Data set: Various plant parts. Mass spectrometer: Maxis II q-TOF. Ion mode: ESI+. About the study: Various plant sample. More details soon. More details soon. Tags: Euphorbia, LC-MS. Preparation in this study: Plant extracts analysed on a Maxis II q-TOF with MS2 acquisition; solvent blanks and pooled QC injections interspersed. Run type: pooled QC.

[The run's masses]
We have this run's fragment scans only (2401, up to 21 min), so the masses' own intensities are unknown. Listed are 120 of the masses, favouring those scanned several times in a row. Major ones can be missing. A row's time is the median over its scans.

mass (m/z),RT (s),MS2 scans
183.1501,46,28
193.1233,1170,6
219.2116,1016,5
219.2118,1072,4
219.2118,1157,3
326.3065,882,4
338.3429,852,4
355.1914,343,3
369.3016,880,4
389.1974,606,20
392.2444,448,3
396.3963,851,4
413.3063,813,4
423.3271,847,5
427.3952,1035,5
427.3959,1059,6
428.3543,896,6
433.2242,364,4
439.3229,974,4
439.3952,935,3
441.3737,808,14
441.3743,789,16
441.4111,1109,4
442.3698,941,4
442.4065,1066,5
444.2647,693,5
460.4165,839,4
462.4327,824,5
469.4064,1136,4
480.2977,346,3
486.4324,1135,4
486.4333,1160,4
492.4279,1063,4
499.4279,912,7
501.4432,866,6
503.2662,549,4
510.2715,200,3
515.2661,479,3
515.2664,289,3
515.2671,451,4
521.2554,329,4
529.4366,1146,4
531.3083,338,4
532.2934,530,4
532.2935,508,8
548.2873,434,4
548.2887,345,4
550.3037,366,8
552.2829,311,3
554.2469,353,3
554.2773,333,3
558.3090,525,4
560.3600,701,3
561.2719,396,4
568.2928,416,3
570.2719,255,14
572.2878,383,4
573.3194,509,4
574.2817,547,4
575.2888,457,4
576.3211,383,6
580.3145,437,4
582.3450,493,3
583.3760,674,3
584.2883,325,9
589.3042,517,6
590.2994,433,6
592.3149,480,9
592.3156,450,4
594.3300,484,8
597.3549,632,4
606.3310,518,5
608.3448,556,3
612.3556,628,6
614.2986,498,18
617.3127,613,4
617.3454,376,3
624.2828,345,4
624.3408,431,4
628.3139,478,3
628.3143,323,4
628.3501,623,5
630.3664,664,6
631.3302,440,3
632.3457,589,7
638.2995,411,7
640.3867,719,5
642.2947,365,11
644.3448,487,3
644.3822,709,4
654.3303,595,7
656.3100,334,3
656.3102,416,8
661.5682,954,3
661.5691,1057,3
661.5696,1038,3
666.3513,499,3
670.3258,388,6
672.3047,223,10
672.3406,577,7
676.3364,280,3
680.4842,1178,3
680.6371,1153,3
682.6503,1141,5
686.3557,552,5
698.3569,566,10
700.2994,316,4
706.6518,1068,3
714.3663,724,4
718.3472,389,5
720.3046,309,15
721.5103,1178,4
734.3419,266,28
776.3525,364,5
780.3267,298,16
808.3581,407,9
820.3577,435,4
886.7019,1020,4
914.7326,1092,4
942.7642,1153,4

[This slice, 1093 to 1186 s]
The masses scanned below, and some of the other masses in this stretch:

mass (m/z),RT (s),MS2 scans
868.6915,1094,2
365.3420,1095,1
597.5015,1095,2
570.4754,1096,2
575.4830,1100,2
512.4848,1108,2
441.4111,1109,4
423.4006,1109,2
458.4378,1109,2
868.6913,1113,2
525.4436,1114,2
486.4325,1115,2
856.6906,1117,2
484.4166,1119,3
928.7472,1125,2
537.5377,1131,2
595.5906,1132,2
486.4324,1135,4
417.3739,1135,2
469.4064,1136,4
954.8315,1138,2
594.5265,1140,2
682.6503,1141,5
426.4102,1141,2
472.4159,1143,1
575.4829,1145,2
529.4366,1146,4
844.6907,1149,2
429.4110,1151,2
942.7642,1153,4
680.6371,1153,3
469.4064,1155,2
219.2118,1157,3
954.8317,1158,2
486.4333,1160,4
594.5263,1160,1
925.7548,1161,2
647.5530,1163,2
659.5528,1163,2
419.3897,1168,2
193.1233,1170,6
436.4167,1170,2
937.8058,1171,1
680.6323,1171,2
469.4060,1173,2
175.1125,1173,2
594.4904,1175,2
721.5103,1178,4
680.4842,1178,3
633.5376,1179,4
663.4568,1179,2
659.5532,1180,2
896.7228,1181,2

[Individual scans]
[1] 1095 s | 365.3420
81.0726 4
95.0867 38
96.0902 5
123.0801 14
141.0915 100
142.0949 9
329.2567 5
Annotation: Tentative composition C24H45O2+. This ion alone may not settle the call.
Fragment ions: 95.0867 C7H11+; 123.0801 C8H11O+; 141.0915 C8H13O2+

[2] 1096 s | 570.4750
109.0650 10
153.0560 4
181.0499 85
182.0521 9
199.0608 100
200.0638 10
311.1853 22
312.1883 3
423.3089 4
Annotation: Likely formula C33H60O6 ([M+NH4]+, ion C33H64NO6+).
Fragment ions: 109.0650 C7H9O+; 181.0499 C9H9O4+; 199.0608 C9H11O5+; 311.1853 C17H27O5+
Chance of each structure for C33H60O6 [M+NH4]+: tris(2-ethylhexyl) cyclohexane-1,2,4-tricarboxylate, CCCCC(CC)COC(=O)C1CCC(C(=O)OCC(CC)CCCC)C(C(=O)OCC(CC)CCCC)C1 (0.16); tris(2-ethylhexyl) cyclohexane-1,2,3-tricarboxylate, CCCCC(CC)COC(=O)C1CCCC(C(=O)OCC(CC)CCCC)C1C(=O)OCC(CC)CCCC (0.10); tris(2-ethylhexyl) cyclohexane-1,3,5-tricarboxylate, CCCCC(CC)COC(=O)C1CC(C(=O)OCC(CC)CCCC)CC(C(=O)OCC(CC)CCCC)C1 (0.07); trioctyl cyclohexane-1,3,5-tricarboxylate, CCCCCCCCOC(=O)C1CC(C(=O)OCCCCCCCC)CC(C(=O)OCCCCCCCC)C1 (0.05); tris(6-methylheptyl) cyclohexane-1,3,5-tricarboxylate, CC(C)CCCCCOC(=O)C1CC(C(=O)OCCCCCC(C)C)CC(C(=O)OCCCCCC(C)C)C1 (0.04); not listed (0.58)

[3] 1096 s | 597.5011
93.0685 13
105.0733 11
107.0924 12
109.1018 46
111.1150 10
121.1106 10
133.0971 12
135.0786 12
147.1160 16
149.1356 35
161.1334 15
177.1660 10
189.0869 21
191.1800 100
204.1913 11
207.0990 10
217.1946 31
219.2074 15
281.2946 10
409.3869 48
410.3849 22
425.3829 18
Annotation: Fragments with one fitting formula: 111.1150 C8H15+, 109.1018 C8H13+. Formula: undetermined. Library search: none.

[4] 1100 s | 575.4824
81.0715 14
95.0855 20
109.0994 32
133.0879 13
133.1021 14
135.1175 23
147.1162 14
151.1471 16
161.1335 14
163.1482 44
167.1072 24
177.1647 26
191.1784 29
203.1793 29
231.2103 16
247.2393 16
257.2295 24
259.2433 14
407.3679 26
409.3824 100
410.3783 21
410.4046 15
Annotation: Likely formula C40H62O2 ([M+H]+, ion C40H63O2+). A better scan would help confirm this.
Fragment ions: 81.0715 C6H9+; 95.0855 C7H11+; 109.0994 C8H13+; 133.1021 C10H13+; 135.1175 C10H15+; 147.1162 C11H15+; 151.1471 C11H19+; 161.1335 C12H17+; 163.1482 C12H19+; 167.1072 C10H15O2+; 177.1647 C13H21+; 191.1784 C14H23+; 203.1793 C15H23+; 231.2103 C17H27+; 247.2393 C18H31+; 259.2433 C19H31+; 407.3679 C30H47+; 409.3824 C30H49+

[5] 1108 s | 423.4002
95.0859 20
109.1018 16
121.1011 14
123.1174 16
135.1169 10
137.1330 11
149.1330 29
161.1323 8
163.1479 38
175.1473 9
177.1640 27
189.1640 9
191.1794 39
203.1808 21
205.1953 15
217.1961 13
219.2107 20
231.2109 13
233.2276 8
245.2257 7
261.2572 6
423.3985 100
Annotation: Tentative composition C31H51+.
Fragment ions: 95.0859 C7H11+; 109.1018 C8H13+; 121.1011 C9H13+; 123.1174 C9H15+; 135.1169 C10H15+; 137.1330 C10H17+; 149.1330 C11H17+; 161.1323 C12H17+; 163.1479 C12H19+; 175.1473 C13H19+; 177.1640 C13H21+; 189.1640 C14H21+; 191.1794 C14H23+; 203.1808 C15H23+; 205.1953 C15H25+; 217.1961 C16H25+; 219.2107 C16H27+; 231.2109 C17H27+; 233.2276 C17H29+; 245.2257 C18H29+; 261.2572 C19H33+; 423.3985 C31H51+ (precursor)

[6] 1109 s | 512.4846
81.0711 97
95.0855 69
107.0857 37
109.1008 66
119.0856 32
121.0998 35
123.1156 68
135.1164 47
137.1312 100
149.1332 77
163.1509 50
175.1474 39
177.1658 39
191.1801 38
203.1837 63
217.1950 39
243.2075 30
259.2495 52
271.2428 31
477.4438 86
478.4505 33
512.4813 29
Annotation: Likely formula C35H58O ([M+NH4]+, ion C35H62NO+).
Fragment ions: 81.0711 C6H9+; 95.0855 C7H11+; 107.0857 C8H11+; 109.1008 C8H13+; 119.0856 C9H11+; 121.0998 C9H13+; 123.1156 C9H15+; 135.1164 C10H15+; 137.1312 C10H17+; 149.1332 C11H17+; 175.1474 C13H19+; 191.1801 C14H23+; 217.1950 C16H25+; 243.2075 C18H27+; 271.2428 C20H31+; 477.4438 C35H57+ loss of H2O + NH3; 512.4813 C35H62NO+ (precursor)

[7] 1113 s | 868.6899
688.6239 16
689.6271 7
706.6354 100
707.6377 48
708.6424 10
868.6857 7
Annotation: Precursor loses C6H10O5 to 706.6354, C6H12O6 to 688.6239. Formula: undetermined. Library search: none.

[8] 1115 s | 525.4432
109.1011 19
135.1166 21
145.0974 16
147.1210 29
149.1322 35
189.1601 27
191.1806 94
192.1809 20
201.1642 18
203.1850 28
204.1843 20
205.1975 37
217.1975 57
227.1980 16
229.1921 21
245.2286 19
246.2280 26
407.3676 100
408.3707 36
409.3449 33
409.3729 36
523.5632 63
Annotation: Tentative composition C34H57N2O2+. This ion alone may not settle the call.
Fragment ions: 109.1011 C8H13+; 135.1166 C10H15+; 145.0974 C6H13N2O2+; 149.1322 C11H17+; 189.1601 C9H21N2O2+; 191.1806 C14H23+; 201.1642 C15H21+; 227.1980 C14H27O2+; 245.2286 C18H29+; 407.3676 C30H47+; 409.3449 C29H45O+

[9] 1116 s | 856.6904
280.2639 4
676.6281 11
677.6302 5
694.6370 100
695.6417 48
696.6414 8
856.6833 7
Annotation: Likely formula C49H93NO10 ([M+H]+, ion C49H94NO10+).
Fragment ions: 676.6281 C43H82NO4+; 694.6370 C43H84NO5+; 856.6833 C49H94NO10+ (precursor)
Chance of each structure for C49H93NO10 [M+H]+: gracilarioside, CCCCCCCCCCCCCCCCCCCCCCCC(O)C(=O)NC(COC1OC(CO)C(O)C(O)C1O)C(O)C(O)CC=CCCCCC1CC1CCCC (0.06); not listed (0.94)

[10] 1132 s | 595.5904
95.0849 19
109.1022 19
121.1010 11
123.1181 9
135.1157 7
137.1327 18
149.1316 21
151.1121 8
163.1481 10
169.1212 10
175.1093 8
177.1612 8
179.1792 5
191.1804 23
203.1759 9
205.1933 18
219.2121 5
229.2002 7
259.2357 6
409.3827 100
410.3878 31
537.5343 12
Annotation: Fragments with one fitting formula: 137.1327 C10H17+, 123.1181 C9H15+, 109.1022 C8H13+. Formula candidates: C41H75N2+ 0.15. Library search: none.

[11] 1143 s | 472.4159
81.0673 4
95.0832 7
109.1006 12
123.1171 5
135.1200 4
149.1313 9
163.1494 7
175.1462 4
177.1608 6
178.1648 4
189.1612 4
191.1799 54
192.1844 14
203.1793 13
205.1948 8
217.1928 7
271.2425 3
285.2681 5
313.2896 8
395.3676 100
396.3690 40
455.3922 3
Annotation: Likely formula C31H50O2 ([M+NH4]+, ion C31H54NO2+). A better scan would help confirm this.
Fragment ions: 109.1006 C8H13+; 123.1171 C9H15+; 149.1313 C11H17+; 163.1494 C12H19+; 189.1612 C14H21+; 191.1799 C14H23+; 203.1793 C15H23+; 205.1948 C15H25+; 217.1928 C16H25+; 313.2896 C23H37+; 395.3676 C29H47+ loss of C2H7NO2

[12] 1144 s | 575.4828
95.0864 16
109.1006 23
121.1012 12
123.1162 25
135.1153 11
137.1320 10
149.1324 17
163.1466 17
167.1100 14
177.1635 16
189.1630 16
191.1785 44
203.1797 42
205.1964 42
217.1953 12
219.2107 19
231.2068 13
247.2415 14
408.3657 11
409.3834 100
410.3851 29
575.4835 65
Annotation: Likely formula C40H62O2 ([M+H]+, ion C40H63O2+).
Fragment ions: 95.0864 C7H11+; 109.1006 C8H13+; 121.1012 C9H13+; 123.1162 C9H15+; 135.1153 C10H15+; 137.1320 C10H17+; 149.1324 C11H17+; 163.1466 C12H19+; 177.1635 C13H21+; 189.1630 C14H21+; 191.1785 C14H23+; 203.1797 C15H23+; 205.1964 C15H25+; 217.1953 C16H25+; 219.2107 C16H27+; 247.2415 C18H31+; 409.3834 C30H49+; 575.4835 C40H63O2+ (precursor)

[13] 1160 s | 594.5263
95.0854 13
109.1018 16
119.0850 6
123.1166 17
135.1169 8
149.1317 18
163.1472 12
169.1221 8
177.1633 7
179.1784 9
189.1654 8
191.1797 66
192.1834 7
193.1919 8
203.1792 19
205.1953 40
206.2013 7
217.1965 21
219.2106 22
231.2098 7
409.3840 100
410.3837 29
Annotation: Formula candidates: C40H68NO2+ 0.53. Under C40H68NO2+: fragments: 409.3840 C30H49+, 231.2098 C17H27+, 219.2106 C16H27+, 217.1965 C16H25+, 205.1953 C15H25+, 203.1792 C15H23+, 191.1797 C14H23+, 189.1654 C14H21+, 179.1784 C13H23+, 177.1633 C13H21+, 169.1221 C10H17O2+, 163.1472 C12H19+, 149.1317 C11H17+, 135.1169 C10H15+, 123.1166 C9H15+, 119.0850 C9H11+, 109.1018 C8H13+, 95.0854 C7H11+. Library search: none.

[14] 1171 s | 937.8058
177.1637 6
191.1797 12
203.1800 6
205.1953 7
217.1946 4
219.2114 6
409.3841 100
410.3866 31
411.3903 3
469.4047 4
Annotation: Tentative composition C64H105O4+.
Fragment ions: 177.1637 C13H21+; 191.1797 C14H23+; 203.1800 C15H23+; 205.1953 C15H25+; 219.2114 C16H27+; 409.3841 C30H49+
Chance of each structure for C32H52O2 [2M+H]+: CC(=O)OC1CCC2(C)C(CCC3(C)C2CC=C2C4C(C)C(C)CCC4(C)CCC23C)C1(C)C (0.09); beta-amyrin acetate, CC(=O)OC1CCC2(C)C(CCC3(C)C2CC=C2C4CC(C)(C)CCC4(C)CCC23C)C1(C)C (0.06); not listed (0.85)

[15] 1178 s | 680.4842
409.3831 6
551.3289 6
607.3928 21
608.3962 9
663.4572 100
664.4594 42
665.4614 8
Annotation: Tentatively Tris(2,4-di-tert-butylphenyl)phosphate, CC(C)(C)c1ccc(OP(=O)(Oc2ccc(C(C)(C)C)cc2C(C)(C)C)Oc2ccc(C(C)(C)C)cc2C(C)(C)C)c(C(C)(C)C)c1 (C42H63O4P, [M+NH4]+). A better scan would help confirm this.
Fragment ions: 409.3831 C30H49+; 551.3289 C34H48O4P+; 607.3928 C38H56O4P+ loss of C4H11N; 663.4572 C42H64O4P+ loss of NH3
Chance of each structure for C42H63O4P [M+NH4]+: Tris(2,4-di-tert-butylphenyl)phosphate, CC(C)(C)c1ccc(OP(=O)(Oc2ccc(C(C)(C)C)cc2C(C)(C)C)Oc2ccc(C(C)(C)C)cc2C(C)(C)C)c(C(C)(C)C)c1 (0.59); not listed (0.41)

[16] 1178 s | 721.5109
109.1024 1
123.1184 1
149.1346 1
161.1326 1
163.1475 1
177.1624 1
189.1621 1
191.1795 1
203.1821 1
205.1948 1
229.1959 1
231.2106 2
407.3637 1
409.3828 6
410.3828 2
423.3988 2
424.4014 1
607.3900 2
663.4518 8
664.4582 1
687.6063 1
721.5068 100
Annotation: Fragments with one fitting formula: 123.1184 C9H15+, 109.1024 C8H13+. Formula: undetermined. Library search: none.

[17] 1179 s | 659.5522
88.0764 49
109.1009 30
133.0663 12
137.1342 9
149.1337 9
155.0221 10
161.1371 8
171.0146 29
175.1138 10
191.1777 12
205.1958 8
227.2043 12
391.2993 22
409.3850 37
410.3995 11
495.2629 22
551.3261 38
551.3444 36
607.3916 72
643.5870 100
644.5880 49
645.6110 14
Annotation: Fragments with one fitting formula: 149.1337 C11H17+, 88.0764 C4H10NO+. Formula: undetermined. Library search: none.

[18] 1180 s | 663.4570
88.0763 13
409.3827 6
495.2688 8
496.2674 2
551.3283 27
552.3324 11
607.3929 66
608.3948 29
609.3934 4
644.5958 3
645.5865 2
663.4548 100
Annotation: Elutes with scan 15, and together they fit one molecule, C42H63O4P, as [M+NH4]+ there and [M+H]+ here. Likely Tris(2,4-di-tert-butylphenyl)phosphate, CC(C)(C)c1ccc(OP(=O)(Oc2ccc(C(C)(C)C)cc2C(C)(C)C)Oc2ccc(C(C)(C)C)cc2C(C)(C)C)c(C(C)(C)C)c1 (C42H63O4P, [M+H]+). A better scan would help confirm this.
Fragment ions: 409.3827 C30H49+; 495.2688 C30H40O4P+; 551.3283 C34H48O4P+; 607.3929 C38H56O4P+ loss of C4H8; 663.4548 C42H64O4P+ (precursor)
Chance of each structure for C42H63O4P [M+H]+: Tris(2,4-di-tert-butylphenyl)phosphate, CC(C)(C)c1ccc(OP(=O)(Oc2ccc(C(C)(C)C)cc2C(C)(C)C)Oc2ccc(C(C)(C)C)cc2C(C)(C)C)c(C(C)(C)C)c1 (0.82); not listed (0.18)

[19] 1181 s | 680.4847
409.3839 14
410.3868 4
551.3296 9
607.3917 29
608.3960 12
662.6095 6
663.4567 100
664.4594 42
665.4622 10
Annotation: Elutes with scan 18, and the two masses fit one molecule, C42H63O4P, as [M+H]+ there and [M+NH4]+ here. Tentatively Tris(2,4-di-tert-butylphenyl)phosphate, CC(C)(C)c1ccc(OP(=O)(Oc2ccc(C(C)(C)C)cc2C(C)(C)C)Oc2ccc(C(C)(C)C)cc2C(C)(C)C)c(C(C)(C)C)c1 (C42H63O4P, [M+NH4]+).
Fragment ions: 409.3839 C30H49+; 551.3296 C34H48O4P+; 607.3917 C38H56O4P+ loss of C4H11N; 663.4567 C42H64O4P+ loss of NH3
Chance of each structure for C42H63O4P [M+NH4]+: Tris(2,4-di-tert-butylphenyl)phosphate, CC(C)(C)c1ccc(OP(=O)(Oc2ccc(C(C)(C)C)cc2C(C)(C)C)Oc2ccc(C(C)(C)C)cc2C(C)(C)C)c(C(C)(C)C)c1 (0.66); not listed (0.34)

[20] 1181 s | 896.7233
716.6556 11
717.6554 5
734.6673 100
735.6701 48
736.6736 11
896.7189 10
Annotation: Precursor loses C6H10O5 to 734.6673, C6H12O6 to 716.6556. Formula: undetermined. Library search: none.

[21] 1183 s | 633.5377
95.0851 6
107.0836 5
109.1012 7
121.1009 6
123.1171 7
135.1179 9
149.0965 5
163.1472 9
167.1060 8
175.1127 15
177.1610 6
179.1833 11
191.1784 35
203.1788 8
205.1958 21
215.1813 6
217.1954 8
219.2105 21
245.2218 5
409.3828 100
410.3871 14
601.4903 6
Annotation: Tentative composition C40H73O5+. A better scan would help confirm this. Much of the strong signal is not assigned to this ion.

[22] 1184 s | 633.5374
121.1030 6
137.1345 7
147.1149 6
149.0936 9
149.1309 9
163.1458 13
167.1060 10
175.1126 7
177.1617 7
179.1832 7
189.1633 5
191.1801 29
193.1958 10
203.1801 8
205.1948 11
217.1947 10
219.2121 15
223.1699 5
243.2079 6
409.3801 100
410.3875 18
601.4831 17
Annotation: Tentative composition C40H73O5+. A better scan would help confirm this. Much of the strong signal is not assigned to this ion.

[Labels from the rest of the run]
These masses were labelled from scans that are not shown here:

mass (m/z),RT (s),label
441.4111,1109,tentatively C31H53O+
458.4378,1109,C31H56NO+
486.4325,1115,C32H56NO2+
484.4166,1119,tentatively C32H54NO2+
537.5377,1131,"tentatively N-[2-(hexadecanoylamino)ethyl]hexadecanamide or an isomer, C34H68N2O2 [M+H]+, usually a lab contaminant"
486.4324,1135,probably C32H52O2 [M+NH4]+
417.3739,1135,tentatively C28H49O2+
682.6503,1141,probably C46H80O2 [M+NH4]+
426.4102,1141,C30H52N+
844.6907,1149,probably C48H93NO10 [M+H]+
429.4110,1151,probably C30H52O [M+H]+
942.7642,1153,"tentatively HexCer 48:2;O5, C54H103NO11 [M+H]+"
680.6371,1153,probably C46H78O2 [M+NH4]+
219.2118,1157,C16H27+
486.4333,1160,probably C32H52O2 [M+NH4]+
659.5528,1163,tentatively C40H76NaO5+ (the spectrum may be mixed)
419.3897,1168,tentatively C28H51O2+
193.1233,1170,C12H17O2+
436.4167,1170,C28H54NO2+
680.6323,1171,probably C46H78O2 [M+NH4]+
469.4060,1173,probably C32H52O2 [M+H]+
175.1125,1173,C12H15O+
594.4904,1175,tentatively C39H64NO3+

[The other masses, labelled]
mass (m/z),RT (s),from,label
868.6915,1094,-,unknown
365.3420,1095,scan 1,tentatively C24H45O2+
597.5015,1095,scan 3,unknown
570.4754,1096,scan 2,probably C33H60O6 [M+NH4]+
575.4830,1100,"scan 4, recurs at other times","probably C40H62O2 [M+H]+ (perhaps background, or a peak's tail)"
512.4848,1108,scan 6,probably C35H58O [M+NH4]+
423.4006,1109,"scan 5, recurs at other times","tentatively C31H51+ (perhaps background, or a peak's tail)"
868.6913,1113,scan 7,unknown
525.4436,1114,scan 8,tentatively C34H57N2O2+
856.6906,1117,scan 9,probably C49H93NO10 [M+H]+
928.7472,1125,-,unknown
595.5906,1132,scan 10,unknown
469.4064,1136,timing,probably [M+H]+ of the molecule that gives 486.4324 (C32H52O2)
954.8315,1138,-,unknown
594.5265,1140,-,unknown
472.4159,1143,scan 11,probably C31H50O2 [M+NH4]+
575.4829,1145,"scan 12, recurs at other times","probably C40H62O2 [M+H]+ (perhaps background, or a peak's tail)"
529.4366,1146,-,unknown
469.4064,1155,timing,probably [M+H]+ of the molecule that gives 486.4333 (C32H52O2)
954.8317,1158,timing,probably [2M+NH4]+ of the molecule that gives 486.4333 (C32H52O2)
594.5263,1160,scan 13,unknown
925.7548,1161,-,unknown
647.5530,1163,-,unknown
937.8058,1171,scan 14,tentatively C64H105O4+
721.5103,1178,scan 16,unknown
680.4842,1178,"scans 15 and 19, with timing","probably [M+NH4]+ of the molecule that gives 663.4568 (likely Tris(2,4-di-tert-butylphenyl)phosphate), usually a lab contaminant"
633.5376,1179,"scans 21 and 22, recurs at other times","tentatively C40H73O5+ (the spectrum may be mixed) (perhaps background, or a peak's tail)"
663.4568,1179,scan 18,"likely Tris(2,4-di-tert-butylphenyl)phosphate, C42H63O4P [M+H]+, usually a lab contaminant"
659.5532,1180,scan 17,unknown
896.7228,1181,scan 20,unknown

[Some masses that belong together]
- At 1135 s, 2 masses probably come from one molecule, C32H52O2: 486.4324 [M+NH4]+ and 469.4064 [M+H]+.
- At 1160 s, 3 masses probably come from one molecule, C32H52O2: 486.4333 [M+NH4]+, 469.4064 [M+H]+ and 954.8317 [2M+NH4]+.
- At 1179 s, 2 masses probably come from one molecule, likely Tris(2,4-di-tert-butylphenyl)phosphate (C42H63O4P), usually a lab contaminant: 663.4568 [M+H]+ and 680.4842 [M+NH4]+.